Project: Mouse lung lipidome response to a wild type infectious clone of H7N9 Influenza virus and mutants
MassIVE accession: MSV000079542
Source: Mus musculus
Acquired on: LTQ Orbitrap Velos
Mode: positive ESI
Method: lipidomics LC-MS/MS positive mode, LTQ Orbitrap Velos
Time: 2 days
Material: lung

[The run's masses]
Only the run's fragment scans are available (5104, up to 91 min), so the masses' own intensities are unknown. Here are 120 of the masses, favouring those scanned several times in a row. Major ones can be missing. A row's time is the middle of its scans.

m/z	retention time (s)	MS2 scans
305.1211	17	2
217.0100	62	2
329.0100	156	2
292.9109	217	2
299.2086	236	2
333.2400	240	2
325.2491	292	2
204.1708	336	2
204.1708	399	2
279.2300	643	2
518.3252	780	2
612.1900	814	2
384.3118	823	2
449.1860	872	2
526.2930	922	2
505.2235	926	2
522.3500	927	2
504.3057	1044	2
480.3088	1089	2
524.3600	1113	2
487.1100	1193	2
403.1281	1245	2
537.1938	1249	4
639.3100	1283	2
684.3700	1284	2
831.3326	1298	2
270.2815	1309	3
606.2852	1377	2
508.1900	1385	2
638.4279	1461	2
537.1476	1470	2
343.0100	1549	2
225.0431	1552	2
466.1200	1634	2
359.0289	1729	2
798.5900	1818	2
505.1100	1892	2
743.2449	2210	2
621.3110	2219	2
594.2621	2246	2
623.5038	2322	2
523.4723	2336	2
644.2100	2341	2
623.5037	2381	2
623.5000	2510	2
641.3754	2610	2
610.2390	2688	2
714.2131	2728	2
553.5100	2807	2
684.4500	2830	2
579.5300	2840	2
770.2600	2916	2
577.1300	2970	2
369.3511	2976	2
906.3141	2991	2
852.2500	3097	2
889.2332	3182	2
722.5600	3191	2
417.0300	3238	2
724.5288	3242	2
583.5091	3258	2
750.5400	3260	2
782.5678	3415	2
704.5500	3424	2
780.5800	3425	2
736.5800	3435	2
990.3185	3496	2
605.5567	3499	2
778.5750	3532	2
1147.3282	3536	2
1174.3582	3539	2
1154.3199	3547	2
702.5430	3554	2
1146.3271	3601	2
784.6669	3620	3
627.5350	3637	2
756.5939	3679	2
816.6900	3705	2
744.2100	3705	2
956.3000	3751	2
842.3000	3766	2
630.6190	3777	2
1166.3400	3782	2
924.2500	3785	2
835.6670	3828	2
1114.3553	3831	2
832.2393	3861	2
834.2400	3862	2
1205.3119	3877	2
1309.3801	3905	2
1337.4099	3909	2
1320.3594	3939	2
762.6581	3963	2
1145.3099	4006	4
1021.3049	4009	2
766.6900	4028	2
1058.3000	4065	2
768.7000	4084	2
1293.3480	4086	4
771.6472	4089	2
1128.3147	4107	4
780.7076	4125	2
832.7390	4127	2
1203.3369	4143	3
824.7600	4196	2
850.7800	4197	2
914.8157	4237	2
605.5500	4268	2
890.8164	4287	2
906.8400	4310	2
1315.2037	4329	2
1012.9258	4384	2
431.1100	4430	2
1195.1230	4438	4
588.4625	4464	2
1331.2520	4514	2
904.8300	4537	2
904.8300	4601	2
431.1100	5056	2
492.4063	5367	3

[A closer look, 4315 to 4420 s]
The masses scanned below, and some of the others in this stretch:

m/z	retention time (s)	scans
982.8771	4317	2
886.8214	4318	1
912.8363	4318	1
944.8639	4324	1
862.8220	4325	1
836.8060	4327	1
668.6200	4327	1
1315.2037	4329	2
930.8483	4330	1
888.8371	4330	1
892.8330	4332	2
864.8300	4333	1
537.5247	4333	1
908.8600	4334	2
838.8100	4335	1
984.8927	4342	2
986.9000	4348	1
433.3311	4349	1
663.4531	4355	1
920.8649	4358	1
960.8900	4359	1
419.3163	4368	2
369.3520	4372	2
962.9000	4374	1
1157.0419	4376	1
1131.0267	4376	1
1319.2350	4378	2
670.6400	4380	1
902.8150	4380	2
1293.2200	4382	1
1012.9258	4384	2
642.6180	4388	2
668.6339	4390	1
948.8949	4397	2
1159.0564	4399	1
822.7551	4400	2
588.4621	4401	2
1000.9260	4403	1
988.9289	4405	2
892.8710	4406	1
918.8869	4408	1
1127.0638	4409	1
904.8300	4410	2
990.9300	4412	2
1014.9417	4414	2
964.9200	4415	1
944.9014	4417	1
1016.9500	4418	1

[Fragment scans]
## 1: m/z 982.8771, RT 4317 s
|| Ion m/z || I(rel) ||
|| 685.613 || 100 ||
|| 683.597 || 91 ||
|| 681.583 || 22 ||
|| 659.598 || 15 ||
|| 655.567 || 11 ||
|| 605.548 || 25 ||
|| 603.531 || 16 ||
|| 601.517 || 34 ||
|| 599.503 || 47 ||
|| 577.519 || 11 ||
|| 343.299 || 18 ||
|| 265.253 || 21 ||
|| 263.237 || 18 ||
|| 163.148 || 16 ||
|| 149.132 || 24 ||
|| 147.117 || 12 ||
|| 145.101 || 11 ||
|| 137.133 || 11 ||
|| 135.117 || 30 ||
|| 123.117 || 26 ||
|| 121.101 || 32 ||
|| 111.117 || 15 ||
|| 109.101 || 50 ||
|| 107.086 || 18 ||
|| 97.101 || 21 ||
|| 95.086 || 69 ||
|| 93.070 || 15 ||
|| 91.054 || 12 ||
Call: triacylglycerol; TG 60:5; C63H112O6; [M+NH4]+.
Peaks:
- 91.054 C7H7+
- 93.070 C7H9+
- 95.086 C7H11+
- 97.101 C7H13+
- 107.086 C8H11+
- 109.101 C8H13+
- 111.117 C8H15+
- 121.101 C9H13+
- 123.117 C9H15+
- 135.117 C10H15+
- 137.133 C10H17+
- 145.101 C11H13+
- 147.117 C11H15+
- 149.132 C11H17+
- 163.148 C12H19+
- 263.237 C18H31O+
- 265.253 C18H33O+
- 343.299 C24H39O+
- 577.519 C37H69O4+
- 599.503 C39H67O4+
- 655.567 C43H75O4+
- 659.598 C43H79O4+
- 681.583 C45H77O4+
- 683.597 C45H79O4+
- 685.613 C45H81O4+

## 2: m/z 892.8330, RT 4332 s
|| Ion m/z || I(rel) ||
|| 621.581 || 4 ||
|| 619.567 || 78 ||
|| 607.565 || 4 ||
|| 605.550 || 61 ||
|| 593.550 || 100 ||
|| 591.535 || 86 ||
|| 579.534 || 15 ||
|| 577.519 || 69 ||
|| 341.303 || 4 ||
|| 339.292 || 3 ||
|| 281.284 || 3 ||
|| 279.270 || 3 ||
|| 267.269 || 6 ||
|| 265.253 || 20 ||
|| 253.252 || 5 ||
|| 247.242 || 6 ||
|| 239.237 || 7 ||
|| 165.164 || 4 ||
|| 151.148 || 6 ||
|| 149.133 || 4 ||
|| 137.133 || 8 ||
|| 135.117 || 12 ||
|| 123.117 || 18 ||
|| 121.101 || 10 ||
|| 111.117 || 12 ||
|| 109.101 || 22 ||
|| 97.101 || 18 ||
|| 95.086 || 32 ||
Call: [M+NH4]+ of TG 53:1, C56H106O6 (rule-based lipid annotation). Sum composition; the individual chains are not resolved.
Peaks:
- 95.086 C7H11+
- 97.101 C7H13+
- 109.101 C8H13+
- 111.117 C8H15+
- 121.101 C9H13+
- 123.117 C9H15+
- 135.117 C10H15+
- 137.133 C10H17+
- 149.133 C11H17+
- 151.148 C11H19+
- 165.164 C12H21+
- 239.237 C16H31O+
- 247.242 C18H31+
- 253.252 C17H33O+
- 265.253 C18H33O+
- 267.269 C18H35O+
- 577.519 C37H69O4+
- 579.534 C37H71O4+
- 591.535 C38H71O4+
- 593.550 C38H73O4+
- 605.550 C39H73O4+
- 619.567 C40H75O4+
- 621.581 C40H77O4+

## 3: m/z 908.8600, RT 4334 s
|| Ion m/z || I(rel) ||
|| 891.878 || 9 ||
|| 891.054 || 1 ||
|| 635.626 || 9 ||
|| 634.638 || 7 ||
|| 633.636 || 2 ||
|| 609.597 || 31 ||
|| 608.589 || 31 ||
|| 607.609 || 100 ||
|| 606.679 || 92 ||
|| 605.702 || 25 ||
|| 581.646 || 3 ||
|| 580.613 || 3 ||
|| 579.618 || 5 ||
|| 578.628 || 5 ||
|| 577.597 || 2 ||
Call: Best ion formula, uncertain: C57H112NO6+. What was isolated is the M+2 isotope of that ion.

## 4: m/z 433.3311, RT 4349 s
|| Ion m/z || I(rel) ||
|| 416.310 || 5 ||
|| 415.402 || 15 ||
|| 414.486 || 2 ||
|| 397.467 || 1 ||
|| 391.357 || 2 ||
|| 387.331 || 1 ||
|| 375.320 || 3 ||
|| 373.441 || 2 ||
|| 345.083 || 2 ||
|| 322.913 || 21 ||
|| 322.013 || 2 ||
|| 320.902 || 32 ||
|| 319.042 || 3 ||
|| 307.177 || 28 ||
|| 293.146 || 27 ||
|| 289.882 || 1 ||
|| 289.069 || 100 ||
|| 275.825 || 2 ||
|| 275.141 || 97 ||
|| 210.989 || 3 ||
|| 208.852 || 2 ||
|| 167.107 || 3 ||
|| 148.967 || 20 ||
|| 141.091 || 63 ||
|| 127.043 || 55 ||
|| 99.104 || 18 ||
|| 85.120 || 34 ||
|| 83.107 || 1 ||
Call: Best ion formula, uncertain: C27H45O4+. Some main peaks are unassigned, so the spectrum may be mixed.

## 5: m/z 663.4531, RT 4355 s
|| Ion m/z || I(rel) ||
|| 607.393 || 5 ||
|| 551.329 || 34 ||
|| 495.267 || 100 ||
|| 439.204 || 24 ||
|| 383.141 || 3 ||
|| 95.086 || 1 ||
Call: Level 2: Tris(2,4-di-tert-butylphenyl)phosphate | C42H63O4P | [M+H]+ | CC(C)(C)c1ccc(OP(=O)(Oc2ccc(C(C)(C)C)cc2C(C)(C)C)Oc2ccc(C(C)(C)C)cc2C(C)(C)C)c(C(C)(C)C)c1.
Peaks:
- 383.141 C22H24O4P+
- 439.204 C26H32O4P+
- 495.267 C30H40O4P+
- 551.329 C34H48O4P+
- 607.393 C38H56O4P+ (loss of C4H8)

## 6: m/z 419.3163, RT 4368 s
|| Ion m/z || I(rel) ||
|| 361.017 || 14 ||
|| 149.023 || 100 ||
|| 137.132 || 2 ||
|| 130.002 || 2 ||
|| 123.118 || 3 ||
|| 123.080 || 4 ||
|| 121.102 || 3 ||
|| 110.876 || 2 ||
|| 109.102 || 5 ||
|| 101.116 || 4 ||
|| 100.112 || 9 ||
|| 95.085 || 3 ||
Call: C26H43O4+; most likely C26H42O4 as [M+H]+. No structure assigned. Likely class: Benzene and substituted derivatives.
Peaks:
- 109.102 C8H13+
- 123.080 C8H11O+
- 149.023 C8H5O3+

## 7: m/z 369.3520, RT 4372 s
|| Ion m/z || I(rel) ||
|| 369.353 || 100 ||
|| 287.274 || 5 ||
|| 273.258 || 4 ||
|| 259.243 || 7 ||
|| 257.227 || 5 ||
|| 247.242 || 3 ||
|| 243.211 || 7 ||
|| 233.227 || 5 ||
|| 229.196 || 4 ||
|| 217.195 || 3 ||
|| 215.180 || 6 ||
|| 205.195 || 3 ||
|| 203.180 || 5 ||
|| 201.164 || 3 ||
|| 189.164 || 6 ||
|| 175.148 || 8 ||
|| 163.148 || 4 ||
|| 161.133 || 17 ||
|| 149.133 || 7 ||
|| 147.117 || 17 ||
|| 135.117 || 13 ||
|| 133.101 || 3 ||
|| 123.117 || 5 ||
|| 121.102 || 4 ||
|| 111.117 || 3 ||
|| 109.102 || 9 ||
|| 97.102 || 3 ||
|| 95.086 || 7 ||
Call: The ion is C27H45+.
Peaks:
- 95.086 C7H11+
- 97.102 C7H13+
- 109.102 C8H13+
- 111.117 C8H15+
- 121.102 C9H13+
- 123.117 C9H15+
- 133.101 C10H13+
- 135.117 C10H15+
- 147.117 C11H15+
- 149.133 C11H17+
- 161.133 C12H17+
- 163.148 C12H19+
- 175.148 C13H19+
- 189.164 C14H21+
- 201.164 C15H21+
- 203.180 C15H23+
- 205.195 C15H25+
- 215.180 C16H23+
- 217.195 C16H25+
- 229.196 C17H25+
- 233.227 C17H29+
- 243.211 C18H27+
- 247.242 C18H31+
- 257.227 C19H29+
- 259.243 C19H31+
- 273.258 C20H33+ (loss of C7H12)
- 287.274 C21H35+ (loss of C6H10)
- 369.353 C27H45+ (precursor)

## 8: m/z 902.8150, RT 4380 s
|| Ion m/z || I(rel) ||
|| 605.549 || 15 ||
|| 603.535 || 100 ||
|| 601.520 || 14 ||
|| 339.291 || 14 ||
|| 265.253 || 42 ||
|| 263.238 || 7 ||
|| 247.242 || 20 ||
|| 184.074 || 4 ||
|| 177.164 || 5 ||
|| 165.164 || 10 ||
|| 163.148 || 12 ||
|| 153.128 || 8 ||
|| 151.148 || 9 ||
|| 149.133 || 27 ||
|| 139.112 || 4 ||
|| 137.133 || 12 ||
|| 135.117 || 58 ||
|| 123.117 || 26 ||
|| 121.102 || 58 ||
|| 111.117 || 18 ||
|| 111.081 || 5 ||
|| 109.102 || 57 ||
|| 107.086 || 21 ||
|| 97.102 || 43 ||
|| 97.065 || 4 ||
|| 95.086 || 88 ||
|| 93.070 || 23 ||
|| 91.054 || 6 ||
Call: triacylglycerol; TG 54:3; C57H104O6; [M+NH4]+.
Peaks:
- 91.054 C7H7+
- 93.070 C7H9+
- 95.086 C7H11+
- 97.065 C6H9O+
- 97.102 C7H13+
- 107.086 C8H11+
- 109.102 C8H13+
- 111.081 C7H11O+
- 111.117 C8H15+
- 121.102 C9H13+
- 123.117 C9H15+
- 135.117 C10H15+
- 137.133 C10H17+
- 139.112 C9H15O+
- 149.133 C11H17+
- 151.148 C11H19+
- 153.128 C10H17O+
- 163.148 C12H19+
- 165.164 C12H21+
- 177.164 C13H21+
- 247.242 C18H31+
- 263.238 C18H31O+
- 265.253 C18H33O+
- 339.291 C21H39O3+
- 601.520 C39H69O4+
- 603.535 C39H71O4+
- 605.549 C39H73O4+

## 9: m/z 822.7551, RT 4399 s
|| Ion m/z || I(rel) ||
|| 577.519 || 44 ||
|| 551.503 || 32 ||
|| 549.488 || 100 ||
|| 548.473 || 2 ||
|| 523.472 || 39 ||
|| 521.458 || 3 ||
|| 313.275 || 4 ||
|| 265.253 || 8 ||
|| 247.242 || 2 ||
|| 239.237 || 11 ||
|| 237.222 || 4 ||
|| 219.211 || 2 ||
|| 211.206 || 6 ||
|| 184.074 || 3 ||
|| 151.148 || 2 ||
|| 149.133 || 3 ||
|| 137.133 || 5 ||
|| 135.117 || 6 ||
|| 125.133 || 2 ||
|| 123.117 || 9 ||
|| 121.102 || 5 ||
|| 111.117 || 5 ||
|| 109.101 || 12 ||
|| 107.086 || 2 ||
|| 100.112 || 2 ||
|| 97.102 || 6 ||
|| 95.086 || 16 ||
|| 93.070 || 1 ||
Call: [M+NH4]+ of TG 48:1, C51H96O6 (rule-based lipid annotation).
Peaks:
- 95.086 C7H11+
- 97.102 C7H13+
- 109.101 C8H13+
- 111.117 C8H15+
- 121.102 C9H13+
- 123.117 C9H15+
- 135.117 C10H15+
- 137.133 C10H17+
- 211.206 C14H27O+
- 237.222 C16H29O+
- 239.237 C16H31O+
- 265.253 C18H33O+
- 523.472 C33H63O4+
- 549.488 C35H65O4+
- 551.503 C35H67O4+
- 577.519 C37H69O4+

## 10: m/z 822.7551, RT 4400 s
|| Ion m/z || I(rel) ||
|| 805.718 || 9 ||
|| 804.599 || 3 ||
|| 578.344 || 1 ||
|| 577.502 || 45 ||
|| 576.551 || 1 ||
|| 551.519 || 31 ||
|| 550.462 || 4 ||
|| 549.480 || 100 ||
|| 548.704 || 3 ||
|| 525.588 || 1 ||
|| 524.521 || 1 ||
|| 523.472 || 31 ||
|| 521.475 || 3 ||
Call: The ion is C51H100NO6+.

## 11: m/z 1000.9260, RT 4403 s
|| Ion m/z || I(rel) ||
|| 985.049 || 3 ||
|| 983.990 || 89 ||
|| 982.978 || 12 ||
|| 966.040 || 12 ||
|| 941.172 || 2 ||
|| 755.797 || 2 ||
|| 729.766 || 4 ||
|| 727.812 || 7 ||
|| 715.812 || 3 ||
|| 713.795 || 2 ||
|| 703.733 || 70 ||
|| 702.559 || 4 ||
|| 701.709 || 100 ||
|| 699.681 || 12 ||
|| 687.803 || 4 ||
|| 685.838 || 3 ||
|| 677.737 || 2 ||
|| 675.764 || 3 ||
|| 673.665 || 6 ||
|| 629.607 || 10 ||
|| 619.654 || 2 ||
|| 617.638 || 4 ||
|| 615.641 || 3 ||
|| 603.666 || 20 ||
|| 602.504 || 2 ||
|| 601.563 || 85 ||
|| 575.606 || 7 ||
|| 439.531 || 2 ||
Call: Best ion formula, uncertain: C64H122NO6+. Likely class: Glycerolipids.
Peaks:
- 629.607 C39H81O5+
- 703.733 C48H95O2+

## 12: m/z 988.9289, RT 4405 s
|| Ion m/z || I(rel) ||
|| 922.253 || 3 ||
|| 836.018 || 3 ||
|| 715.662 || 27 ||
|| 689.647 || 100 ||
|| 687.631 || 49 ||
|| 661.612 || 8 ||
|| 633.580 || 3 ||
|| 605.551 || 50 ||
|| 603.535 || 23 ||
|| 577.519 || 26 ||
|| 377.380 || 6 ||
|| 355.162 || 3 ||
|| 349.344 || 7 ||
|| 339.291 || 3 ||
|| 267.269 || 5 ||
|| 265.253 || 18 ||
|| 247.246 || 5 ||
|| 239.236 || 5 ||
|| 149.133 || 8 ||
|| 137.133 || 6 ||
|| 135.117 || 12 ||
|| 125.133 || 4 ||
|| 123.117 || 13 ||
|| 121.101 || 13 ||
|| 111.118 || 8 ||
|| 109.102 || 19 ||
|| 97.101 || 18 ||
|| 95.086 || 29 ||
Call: [M+NH4]+ of TG 60:2, C63H118O6 (rule-based lipid annotation).
Peaks:
- 95.086 C7H11+
- 97.101 C7H13+
- 109.102 C8H13+
- 111.118 C8H15+
- 121.101 C9H13+
- 123.117 C9H15+
- 135.117 C10H15+
- 137.133 C10H17+
- 149.133 C11H17+
- 265.253 C18H33O+
- 267.269 C18H35O+
- 377.380 C26H49O+
- 577.519 C37H69O4+
- 603.535 C39H71O4+
- 605.551 C39H73O4+
- 661.612 C43H81O4+
- 687.631 C45H83O4+
- 689.647 C45H85O4+
- 715.662 C47H87O4+

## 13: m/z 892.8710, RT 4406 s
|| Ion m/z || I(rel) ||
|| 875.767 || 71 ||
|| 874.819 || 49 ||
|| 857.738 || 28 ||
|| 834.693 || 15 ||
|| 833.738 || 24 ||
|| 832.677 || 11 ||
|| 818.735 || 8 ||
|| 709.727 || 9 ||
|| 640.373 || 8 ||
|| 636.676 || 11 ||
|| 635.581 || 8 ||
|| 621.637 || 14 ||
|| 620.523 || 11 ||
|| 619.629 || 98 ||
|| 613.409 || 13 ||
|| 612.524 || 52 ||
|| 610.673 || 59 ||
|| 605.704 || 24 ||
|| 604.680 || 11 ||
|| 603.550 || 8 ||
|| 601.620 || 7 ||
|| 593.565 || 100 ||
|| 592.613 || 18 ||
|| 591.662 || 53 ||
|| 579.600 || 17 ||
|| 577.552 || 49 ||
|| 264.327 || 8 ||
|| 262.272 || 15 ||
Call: Best ion formula, uncertain: C57H114NO5+. A better scan would help confirm this.

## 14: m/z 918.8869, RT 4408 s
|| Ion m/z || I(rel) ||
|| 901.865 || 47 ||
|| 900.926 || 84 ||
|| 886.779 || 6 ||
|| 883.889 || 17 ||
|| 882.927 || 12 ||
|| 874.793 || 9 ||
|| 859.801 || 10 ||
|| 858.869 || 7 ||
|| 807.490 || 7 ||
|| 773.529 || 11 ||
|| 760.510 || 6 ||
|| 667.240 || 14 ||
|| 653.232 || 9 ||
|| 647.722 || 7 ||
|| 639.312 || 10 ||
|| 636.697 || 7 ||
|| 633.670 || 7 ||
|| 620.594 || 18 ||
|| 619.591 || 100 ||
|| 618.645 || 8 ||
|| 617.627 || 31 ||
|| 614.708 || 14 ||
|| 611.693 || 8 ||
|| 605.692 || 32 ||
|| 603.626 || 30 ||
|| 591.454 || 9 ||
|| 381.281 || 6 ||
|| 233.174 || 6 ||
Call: Best ion formula, uncertain: C59H116NO5+.

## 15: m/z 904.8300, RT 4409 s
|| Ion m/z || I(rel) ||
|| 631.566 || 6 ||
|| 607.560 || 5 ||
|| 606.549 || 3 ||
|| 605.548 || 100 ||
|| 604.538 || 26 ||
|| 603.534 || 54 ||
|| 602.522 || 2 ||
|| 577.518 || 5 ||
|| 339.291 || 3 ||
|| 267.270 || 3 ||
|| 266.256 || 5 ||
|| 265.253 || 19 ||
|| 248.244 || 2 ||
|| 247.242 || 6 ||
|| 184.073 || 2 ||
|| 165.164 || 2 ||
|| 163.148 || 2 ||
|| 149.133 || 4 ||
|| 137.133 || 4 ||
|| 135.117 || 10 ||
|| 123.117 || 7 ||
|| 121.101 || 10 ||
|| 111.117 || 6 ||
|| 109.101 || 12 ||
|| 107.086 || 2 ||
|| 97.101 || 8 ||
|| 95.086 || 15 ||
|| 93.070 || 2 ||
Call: [M+NH4]+ of TG 54:2, C57H106O6 (rule-based lipid annotation).
Peaks:
- 95.086 C7H11+
- 97.101 C7H13+
- 109.101 C8H13+
- 111.117 C8H15+
- 121.101 C9H13+
- 123.117 C9H15+
- 135.117 C10H15+
- 149.133 C11H17+
- 247.242 C18H31+
- 265.253 C18H33O+
- 577.518 C37H69O4+
- 603.534 C39H71O4+
- 631.566 C41H75O4+

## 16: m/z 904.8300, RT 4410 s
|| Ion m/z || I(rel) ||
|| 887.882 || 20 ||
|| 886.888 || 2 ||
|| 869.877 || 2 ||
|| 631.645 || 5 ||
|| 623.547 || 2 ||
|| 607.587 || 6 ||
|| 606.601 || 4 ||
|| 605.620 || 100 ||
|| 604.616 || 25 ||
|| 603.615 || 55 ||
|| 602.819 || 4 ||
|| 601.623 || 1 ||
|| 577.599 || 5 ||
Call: The ion is C57H110NO6+. A better scan would help confirm this.

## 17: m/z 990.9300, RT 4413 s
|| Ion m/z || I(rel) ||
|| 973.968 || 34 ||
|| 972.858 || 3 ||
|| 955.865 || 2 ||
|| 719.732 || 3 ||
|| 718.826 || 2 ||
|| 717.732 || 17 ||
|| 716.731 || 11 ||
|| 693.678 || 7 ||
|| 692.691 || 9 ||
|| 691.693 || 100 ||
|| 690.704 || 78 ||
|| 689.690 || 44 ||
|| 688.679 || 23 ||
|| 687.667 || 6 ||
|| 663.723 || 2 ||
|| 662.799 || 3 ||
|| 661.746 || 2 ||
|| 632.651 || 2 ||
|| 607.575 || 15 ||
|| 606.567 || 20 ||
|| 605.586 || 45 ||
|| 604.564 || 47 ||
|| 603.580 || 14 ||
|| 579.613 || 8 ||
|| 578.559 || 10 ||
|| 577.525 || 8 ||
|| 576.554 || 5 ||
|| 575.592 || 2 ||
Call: Best ion formula, uncertain: C63H122NO6+. What was isolated is the M+2 isotope of that ion.

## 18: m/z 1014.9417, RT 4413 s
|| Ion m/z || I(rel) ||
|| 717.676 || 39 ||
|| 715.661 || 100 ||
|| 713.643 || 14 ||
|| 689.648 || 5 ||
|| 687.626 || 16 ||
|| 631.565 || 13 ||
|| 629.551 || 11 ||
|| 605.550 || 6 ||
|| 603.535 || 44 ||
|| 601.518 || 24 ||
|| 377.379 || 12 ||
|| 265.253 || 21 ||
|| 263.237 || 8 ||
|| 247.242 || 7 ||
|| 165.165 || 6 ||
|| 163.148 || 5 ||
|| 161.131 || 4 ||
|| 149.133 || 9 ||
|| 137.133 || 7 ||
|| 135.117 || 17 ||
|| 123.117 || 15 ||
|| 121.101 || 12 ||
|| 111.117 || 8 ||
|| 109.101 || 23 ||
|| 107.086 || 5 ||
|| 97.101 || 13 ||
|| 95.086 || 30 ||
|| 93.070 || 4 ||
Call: Lipid: TG 62:3 (C65H120O6, [M+NH4]+).
Peaks:
- 95.086 C7H11+
- 97.101 C7H13+
- 107.086 C8H11+
- 109.101 C8H13+
- 111.117 C8H15+
- 121.101 C9H13+
- 123.117 C9H15+
- 135.117 C10H15+
- 137.133 C10H17+
- 149.133 C11H17+
- 163.148 C12H19+
- 165.165 C12H21+
- 247.242 C18H31+
- 263.237 C18H31O+
- 265.253 C18H33O+
- 377.379 C26H49O+
- 601.518 C39H69O4+
- 603.535 C39H71O4+
- 605.550 C39H73O4+
- 629.551 C41H73O4+
- 631.565 C41H75O4+
- 689.648 C45H85O4+
- 713.643 C47H85O4+
- 715.661 C47H87O4+
- 717.676 C47H89O4+

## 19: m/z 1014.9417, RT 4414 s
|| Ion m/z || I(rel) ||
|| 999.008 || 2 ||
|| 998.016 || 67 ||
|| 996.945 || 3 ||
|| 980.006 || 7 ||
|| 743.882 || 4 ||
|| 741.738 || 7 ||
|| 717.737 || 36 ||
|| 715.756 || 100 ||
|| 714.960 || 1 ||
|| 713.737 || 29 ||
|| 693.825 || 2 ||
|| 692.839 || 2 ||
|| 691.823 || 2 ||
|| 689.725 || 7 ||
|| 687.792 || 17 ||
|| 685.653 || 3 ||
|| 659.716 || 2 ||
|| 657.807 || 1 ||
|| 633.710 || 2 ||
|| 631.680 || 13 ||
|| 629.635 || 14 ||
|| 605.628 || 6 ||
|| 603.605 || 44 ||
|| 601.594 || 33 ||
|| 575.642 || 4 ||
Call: Best ion formula, uncertain: C65H124NO6+.

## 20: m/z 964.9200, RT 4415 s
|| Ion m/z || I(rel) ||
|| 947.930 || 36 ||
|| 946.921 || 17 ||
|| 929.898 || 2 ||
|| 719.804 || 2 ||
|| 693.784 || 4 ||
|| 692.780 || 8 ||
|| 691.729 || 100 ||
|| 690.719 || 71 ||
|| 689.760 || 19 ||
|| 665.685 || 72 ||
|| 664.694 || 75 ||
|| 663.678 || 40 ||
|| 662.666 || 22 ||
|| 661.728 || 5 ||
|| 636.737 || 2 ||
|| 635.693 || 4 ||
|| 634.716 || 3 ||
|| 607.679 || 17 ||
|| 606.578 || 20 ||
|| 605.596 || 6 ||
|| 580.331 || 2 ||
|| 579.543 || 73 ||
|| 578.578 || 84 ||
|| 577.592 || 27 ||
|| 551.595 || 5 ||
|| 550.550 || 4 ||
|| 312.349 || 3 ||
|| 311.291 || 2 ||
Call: Best ion formula, uncertain: C61H120NO6+. What was isolated is the M+2 isotope of that ion.

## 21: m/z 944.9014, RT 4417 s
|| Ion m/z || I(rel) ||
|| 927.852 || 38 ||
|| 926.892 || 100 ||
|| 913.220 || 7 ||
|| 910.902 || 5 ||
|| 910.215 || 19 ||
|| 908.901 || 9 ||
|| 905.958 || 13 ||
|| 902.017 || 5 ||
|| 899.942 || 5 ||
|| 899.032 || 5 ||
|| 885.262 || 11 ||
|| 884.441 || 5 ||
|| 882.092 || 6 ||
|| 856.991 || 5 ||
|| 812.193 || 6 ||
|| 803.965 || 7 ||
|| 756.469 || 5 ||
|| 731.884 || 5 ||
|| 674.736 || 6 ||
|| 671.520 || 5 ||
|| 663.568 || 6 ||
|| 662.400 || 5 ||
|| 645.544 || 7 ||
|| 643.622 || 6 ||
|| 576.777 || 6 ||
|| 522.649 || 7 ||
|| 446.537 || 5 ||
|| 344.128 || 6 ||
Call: C61H118NO5+; most likely C61H117NO5 as [M+H]+. No structure assigned.
Peaks:
- 643.622 C40H83O5+
- 926.892 C61H116NO4+ (loss of H2O)
Chance of each structure for C61H117NO5 [M+H]+:
- CCCCCCCCC=CCCCCCCCCCCCC(=O)OCCCCCCCCCCCCCCCCCCCCCCC(=O)NC(CO)C(O)C=CCCCCCCCCCCC (7%)
- CCCCCCCCC=CCCCCCCCCCCCC(=O)OCCCCCCCCCCCCCCCCCCCCCCCC(=O)NC(CO)C(O)C=CCCCCCCCCCC (6%)
- CCCCCCCCC=CCCCCCCCCCCCC(=O)OCCCCCCCCCCCCCCCCCCCCCCCCC(=O)NC(CO)C(O)C=CCCCCCCCCC (5%)
- CCCCC=CCCCCCCCC(=O)OCCCCCCCCCCCCCCCCCCCCCCCCCCCCCCCCC(=O)NC(CO)C(O)C=CCCCCCCCCC (5%)
- CCCCCC=CCCCCCCCC(=O)OCCCCCCCCCCCCCCCCCCCCCCCCCCCCCCC(=O)NC(CO)C(O)C=CCCCCCCCCCC (5%)
- something else (72%)

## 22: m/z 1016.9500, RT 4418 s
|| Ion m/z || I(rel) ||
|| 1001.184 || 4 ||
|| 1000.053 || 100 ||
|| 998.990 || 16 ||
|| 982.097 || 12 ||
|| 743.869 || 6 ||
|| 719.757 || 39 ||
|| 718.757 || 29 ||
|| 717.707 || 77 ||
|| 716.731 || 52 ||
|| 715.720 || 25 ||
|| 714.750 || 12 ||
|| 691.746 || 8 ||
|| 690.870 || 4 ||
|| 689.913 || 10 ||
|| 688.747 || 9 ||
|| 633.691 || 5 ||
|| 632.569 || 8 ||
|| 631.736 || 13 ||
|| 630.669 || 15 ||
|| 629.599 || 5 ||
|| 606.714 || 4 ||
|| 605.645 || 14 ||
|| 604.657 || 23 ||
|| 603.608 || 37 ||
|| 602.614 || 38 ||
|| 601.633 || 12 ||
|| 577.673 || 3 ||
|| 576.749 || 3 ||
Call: Best ion formula, uncertain: C65H124NO6+. What was isolated is the M+2 isotope of that ion.

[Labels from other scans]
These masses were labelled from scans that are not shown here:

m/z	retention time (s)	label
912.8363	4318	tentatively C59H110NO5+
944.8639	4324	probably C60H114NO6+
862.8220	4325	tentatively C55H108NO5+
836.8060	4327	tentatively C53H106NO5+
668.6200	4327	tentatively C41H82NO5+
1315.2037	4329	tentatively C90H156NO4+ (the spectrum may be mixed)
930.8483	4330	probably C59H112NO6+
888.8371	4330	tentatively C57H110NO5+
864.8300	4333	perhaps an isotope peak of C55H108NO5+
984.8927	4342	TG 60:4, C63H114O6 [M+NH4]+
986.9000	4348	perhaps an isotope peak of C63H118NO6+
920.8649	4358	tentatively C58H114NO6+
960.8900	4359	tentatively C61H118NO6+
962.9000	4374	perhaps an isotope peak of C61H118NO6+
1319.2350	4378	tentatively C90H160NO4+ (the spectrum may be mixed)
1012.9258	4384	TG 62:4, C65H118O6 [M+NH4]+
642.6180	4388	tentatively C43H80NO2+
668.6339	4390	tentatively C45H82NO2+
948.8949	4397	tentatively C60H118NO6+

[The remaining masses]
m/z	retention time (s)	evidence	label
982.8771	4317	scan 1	TG 60:5, C63H112O6 [M+NH4]+
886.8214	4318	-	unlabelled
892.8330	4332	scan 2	TG 53:1, C56H106O6 [M+NH4]+
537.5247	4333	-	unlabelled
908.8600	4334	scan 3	perhaps an isotope peak of C57H112NO6+
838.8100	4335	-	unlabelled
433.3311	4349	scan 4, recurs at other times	tentatively C27H45O4+ (the spectrum may be mixed) (perhaps background, or a peak's tail)
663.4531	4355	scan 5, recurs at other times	putatively Tris(2,4-di-tert-butylphenyl)phosphate, C42H63O4P [M+H]+, usually a lab contaminant (perhaps background, or a peak's tail)
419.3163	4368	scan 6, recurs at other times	probably C26H42O4 [M+H]+ (perhaps background, or a peak's tail)
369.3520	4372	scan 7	C27H45+
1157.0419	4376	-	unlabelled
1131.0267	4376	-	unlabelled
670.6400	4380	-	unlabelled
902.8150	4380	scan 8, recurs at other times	TG 54:3, C57H104O6 [M+NH4]+ (perhaps background, or a peak's tail)
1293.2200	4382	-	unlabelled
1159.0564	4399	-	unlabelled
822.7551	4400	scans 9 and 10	TG 48:1, C51H96O6 [M+NH4]+
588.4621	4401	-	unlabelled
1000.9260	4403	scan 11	tentatively C64H122NO6+
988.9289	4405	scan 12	TG 60:2, C63H118O6 [M+NH4]+
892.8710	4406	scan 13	tentatively C57H114NO5+
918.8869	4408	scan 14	tentatively C59H116NO5+
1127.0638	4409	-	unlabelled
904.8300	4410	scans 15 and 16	TG 54:2, C57H106O6 [M+NH4]+
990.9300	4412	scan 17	perhaps an isotope peak of C63H122NO6+
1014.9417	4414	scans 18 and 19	TG 62:3, C65H120O6 [M+NH4]+
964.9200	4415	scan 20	perhaps an isotope peak of C61H120NO6+
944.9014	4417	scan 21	probably C61H117NO5 [M+H]+
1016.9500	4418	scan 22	perhaps an isotope peak of C65H124NO6+